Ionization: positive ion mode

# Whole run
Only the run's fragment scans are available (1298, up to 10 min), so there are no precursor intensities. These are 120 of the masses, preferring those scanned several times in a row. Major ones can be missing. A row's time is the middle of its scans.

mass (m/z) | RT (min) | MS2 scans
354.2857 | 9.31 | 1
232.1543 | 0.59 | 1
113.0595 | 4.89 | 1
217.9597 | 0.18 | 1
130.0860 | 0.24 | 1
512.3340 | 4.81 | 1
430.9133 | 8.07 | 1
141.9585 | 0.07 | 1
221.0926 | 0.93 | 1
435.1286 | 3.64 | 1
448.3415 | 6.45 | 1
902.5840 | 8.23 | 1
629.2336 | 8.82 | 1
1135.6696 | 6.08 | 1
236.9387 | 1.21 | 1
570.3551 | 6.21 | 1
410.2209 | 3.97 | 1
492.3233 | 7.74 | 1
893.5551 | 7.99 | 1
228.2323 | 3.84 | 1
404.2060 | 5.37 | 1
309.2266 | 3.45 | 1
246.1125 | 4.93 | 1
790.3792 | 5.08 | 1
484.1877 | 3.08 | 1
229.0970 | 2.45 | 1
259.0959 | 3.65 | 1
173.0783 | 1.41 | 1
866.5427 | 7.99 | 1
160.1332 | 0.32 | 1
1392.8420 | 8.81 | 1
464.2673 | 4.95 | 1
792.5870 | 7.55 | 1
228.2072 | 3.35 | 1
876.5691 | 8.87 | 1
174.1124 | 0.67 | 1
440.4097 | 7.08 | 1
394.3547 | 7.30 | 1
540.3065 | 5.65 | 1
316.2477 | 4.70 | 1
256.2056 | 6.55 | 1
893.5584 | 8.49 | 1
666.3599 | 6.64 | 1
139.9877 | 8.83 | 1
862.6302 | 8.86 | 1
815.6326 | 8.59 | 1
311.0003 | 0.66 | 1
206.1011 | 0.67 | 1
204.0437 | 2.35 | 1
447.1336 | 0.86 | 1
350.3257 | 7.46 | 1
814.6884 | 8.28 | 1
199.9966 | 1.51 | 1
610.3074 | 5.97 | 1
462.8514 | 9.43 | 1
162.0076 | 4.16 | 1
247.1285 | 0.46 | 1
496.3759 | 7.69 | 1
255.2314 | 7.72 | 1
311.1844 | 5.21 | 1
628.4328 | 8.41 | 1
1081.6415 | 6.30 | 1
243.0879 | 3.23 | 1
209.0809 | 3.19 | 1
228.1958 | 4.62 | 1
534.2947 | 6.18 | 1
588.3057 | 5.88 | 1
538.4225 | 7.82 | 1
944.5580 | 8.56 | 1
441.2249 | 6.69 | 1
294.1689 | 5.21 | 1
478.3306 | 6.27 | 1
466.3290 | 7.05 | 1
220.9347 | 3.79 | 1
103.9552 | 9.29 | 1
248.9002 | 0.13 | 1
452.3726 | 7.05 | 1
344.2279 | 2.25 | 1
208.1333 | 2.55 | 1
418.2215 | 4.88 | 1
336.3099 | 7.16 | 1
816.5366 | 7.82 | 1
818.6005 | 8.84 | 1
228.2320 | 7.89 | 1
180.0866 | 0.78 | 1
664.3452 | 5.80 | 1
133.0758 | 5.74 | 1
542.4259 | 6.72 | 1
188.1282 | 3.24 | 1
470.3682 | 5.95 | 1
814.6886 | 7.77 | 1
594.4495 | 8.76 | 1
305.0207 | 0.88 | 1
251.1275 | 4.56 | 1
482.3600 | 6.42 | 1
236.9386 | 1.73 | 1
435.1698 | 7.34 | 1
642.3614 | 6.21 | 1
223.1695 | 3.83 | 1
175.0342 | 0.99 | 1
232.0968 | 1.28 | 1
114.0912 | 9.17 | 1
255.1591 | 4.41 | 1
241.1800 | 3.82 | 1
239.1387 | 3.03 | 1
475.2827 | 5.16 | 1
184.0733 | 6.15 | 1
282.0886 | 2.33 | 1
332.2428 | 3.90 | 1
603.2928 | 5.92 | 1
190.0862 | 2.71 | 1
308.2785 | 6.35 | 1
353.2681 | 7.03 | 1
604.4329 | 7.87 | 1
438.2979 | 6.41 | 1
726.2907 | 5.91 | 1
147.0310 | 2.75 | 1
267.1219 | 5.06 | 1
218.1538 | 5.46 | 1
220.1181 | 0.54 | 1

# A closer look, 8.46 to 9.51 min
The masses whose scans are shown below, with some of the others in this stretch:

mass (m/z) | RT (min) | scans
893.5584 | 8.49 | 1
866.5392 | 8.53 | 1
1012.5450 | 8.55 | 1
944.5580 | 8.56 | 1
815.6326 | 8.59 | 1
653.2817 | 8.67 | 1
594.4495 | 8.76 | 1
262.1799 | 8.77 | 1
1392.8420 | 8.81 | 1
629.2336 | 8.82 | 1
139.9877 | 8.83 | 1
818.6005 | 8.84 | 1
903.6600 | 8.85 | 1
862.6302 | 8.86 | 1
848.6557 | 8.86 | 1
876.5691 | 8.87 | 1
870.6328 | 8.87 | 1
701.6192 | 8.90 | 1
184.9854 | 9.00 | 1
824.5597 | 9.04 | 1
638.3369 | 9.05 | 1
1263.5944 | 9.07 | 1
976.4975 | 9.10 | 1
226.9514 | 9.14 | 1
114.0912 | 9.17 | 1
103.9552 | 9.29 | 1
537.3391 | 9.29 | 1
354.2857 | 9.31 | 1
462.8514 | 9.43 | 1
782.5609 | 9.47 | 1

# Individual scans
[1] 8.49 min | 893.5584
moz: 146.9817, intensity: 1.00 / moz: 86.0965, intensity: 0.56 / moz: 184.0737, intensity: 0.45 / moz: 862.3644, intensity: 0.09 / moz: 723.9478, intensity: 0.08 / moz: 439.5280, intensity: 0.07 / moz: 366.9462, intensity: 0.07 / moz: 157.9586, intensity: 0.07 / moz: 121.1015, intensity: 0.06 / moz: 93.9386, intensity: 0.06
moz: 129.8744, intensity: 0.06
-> Low-mass fragments fit 121.1015 C9H13+, 86.0965 C5H12N+.

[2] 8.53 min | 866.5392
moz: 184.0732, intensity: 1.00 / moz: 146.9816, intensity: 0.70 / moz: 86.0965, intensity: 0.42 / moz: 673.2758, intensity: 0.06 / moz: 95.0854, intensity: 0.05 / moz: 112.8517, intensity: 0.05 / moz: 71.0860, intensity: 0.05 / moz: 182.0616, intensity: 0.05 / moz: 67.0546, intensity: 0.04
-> Low-mass fragments fit 95.0854 C7H11+, 86.0965 C5H12N+.

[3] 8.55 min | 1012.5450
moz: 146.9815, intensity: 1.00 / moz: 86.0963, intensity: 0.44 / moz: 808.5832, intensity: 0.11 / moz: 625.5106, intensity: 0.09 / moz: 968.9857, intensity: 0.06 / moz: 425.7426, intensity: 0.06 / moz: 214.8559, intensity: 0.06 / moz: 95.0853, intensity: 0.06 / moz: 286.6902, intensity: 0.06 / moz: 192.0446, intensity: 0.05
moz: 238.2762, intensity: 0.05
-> Low-mass fragments fit 95.0853 C7H11+, 86.0963 C5H12N+. Often a marker: 86.0963 (leucine or isoleucine immonium); isomers are possible.

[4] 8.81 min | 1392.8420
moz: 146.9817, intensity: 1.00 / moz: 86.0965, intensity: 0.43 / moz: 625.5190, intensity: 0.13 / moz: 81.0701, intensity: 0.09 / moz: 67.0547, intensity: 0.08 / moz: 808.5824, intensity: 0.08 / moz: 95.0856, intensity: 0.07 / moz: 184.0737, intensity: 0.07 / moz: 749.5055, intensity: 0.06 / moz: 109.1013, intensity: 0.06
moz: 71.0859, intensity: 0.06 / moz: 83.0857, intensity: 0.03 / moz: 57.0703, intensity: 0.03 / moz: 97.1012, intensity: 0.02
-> Low-mass fragments fit 109.1013 C8H13+, 95.0856 C7H11+, 86.0965 C5H12N+, 81.0701 C6H9+, 71.0859 C5H11+, 67.0547 C5H7+.

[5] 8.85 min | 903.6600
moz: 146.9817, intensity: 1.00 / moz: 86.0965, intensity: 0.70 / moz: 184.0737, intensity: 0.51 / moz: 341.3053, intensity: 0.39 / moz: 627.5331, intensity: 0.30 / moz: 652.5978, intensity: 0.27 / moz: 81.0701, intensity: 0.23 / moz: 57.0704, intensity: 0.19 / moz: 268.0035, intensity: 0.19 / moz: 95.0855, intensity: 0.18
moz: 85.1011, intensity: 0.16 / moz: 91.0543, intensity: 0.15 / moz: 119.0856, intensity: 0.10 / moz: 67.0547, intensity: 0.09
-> Ion formula probably C52H92N2O8P+. This ion alone may not settle the call. (p = 0.78).
Fragment ions: 57.0704 = C4H9+ | 67.0547 = C5H7+ | 81.0701 = C6H9+ | 85.1011 = C6H13+ | 86.0965 = C5H12N+ | 91.0543 = C7H7+ | 95.0855 = C7H11+ | 119.0856 = C9H11+ | 184.0737 = C5H15NO4P+ | 341.3053 = C21H41O3+

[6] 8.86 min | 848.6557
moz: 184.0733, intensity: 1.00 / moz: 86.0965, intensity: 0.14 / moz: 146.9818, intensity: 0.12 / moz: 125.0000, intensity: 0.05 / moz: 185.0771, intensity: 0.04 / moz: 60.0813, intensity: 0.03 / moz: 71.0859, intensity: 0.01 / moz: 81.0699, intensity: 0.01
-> C50H91NO7P+; most likely C50H90NO7P as [M+H]+. No structure assigned. (p = 0.87).
Fragment ions: 86.0965 = C5H12N+ | 125.0000 = C2H6O4P+ | 184.0733 = C5H15NO4P+

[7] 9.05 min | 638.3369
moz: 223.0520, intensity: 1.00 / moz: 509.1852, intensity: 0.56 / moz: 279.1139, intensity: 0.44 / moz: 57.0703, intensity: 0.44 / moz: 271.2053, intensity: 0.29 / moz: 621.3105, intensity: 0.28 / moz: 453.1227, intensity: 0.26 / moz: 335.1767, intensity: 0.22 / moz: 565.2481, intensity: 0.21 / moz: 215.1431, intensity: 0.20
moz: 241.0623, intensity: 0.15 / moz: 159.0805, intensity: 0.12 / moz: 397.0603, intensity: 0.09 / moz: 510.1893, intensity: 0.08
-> Tentatively CC(C)(C)c1ccc(OP2OCC3(CO2)COP(=O)(Oc2ccc(C(C)(C)C)cc2C(C)(C)C)OC3)c(C(C)(C)C)c1 (C33H50O7P2, [M+NH4]+). (p = 0.55).
Fragment ions: 57.0703 = C4H9+ | 159.0805 = C11H11O+ | 215.1431 = C15H19O+ | 223.0520 = C11H12O3P+ | 241.0623 = C11H14O4P+ | 271.2053 = C19H27O+ | 279.1139 = C15H20O3P+ | 335.1767 = C19H28O3P+ | 397.0603 = C17H19O7P2+ | 453.1227 = C21H27O7P2+ | 509.1852 = C25H35O7P2+ | 565.2481 = C29H43O7P2+ | 621.3105 = C33H51O7P2+
Candidates for C33H50O7P2 [M+NH4]+, with the chance of each: CC(C)(C)c1ccc(OP2OCC3(CO2)COP(=O)(Oc2ccc(C(C)(C)C)cc2C(C)(C)C)OC3)c(C(C)(C)C)c1 (55%) | something else (45%)

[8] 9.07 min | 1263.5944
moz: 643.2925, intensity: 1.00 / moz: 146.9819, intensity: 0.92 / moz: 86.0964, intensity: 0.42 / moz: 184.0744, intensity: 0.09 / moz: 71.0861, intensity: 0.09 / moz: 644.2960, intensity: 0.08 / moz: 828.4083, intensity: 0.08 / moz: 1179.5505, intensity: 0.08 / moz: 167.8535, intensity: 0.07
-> Appears at about the same time as scan 7, and together they fit one molecule, C33H50O7P2, as [M+NH4]+ there and [2M+Na]+ here. Without that clue: Low-mass fragments fit 86.0964 C5H12N+, 71.0861 C5H11+.

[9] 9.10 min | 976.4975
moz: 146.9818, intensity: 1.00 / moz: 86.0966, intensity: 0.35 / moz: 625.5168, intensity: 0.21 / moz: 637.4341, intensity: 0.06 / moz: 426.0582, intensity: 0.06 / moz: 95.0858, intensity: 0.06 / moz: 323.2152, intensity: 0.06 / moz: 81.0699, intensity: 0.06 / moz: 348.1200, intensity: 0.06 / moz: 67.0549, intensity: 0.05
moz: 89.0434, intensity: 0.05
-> Low-mass fragments fit 95.0858 C7H11+, 86.0966 C5H12N+, 81.0699 C6H9+, 67.0549 C5H7+. Often a marker: 86.0966 (leucine or isoleucine immonium); isomers are possible.

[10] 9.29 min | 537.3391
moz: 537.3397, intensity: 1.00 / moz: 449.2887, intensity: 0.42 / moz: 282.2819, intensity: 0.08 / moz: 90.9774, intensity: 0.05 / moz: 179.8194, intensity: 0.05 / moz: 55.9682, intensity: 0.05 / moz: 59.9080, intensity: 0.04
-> Ion formula probably C28H50NaO8+. (p = 0.65).
Candidates for C28H50O8 [M+Na]+, with the chance of each: Butyryl trihexyl citrate, CCCCCCOC(=O)CC(CC(=O)OCCCCCC)(OC(=O)CCC)C(=O)OCCCCCC (22%) | something else (78%)

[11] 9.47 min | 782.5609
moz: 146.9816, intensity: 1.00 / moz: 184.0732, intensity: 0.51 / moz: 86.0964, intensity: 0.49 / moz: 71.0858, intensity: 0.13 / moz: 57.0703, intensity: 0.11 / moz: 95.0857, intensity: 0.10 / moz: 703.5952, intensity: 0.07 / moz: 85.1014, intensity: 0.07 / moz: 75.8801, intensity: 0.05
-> Low-mass fragments fit 95.0857 C7H11+, 86.0964 C5H12N+, 85.1014 C6H13+, 71.0858 C5H11+, 57.0703 C4H9+.

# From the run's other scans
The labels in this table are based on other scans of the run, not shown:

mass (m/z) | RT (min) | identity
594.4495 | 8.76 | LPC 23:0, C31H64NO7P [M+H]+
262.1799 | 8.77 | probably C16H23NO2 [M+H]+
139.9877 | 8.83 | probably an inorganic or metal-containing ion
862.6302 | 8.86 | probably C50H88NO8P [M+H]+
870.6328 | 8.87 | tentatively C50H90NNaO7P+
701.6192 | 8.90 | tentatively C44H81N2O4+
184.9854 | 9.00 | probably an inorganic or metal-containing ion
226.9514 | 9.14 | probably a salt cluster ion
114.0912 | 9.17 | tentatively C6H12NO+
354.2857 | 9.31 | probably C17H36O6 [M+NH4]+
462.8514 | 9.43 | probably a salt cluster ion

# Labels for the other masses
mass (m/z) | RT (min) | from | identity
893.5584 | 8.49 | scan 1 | not assigned
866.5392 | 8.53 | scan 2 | not assigned
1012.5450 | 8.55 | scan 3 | not assigned
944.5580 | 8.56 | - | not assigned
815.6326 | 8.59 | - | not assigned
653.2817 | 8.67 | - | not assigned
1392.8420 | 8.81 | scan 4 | not assigned
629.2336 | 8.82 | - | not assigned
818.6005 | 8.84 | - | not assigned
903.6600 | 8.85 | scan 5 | tentatively C52H92N2O8P+
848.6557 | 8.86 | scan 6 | probably C50H90NO7P [M+H]+
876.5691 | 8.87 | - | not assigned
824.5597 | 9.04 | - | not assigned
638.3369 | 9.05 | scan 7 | tentatively CC(C)(C)c1ccc(OP2OCC3(CO2)COP(=O)(Oc2ccc(C(C)(C)C)cc2C(C)(C)C)OC3)c(C(C)(C)C)c1, C33H50O7P2 [M+NH4]+, usually a lab contaminant
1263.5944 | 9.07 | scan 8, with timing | probably [2M+Na]+ of the molecule that gives 638.3369 (C33H50O7P2), usually a lab contaminant
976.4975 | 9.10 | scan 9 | not assigned
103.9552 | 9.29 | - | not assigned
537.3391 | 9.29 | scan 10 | tentatively C28H50NaO8+
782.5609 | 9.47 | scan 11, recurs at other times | not assigned (perhaps background, or a peak's tail)

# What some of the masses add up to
- At 9.05 min, 2 masses probably come from one molecule, tentatively CC(C)(C)c1ccc(OP2OCC3(CO2)COP(=O)(Oc2ccc(C(C)(C)C)cc2C(C)(C)C)OC3)c(C(C)(C)C)c1 (C33H50O7P2), usually a lab contaminant: 638.3369 [M+NH4]+ and 1263.5944 [2M+Na]+.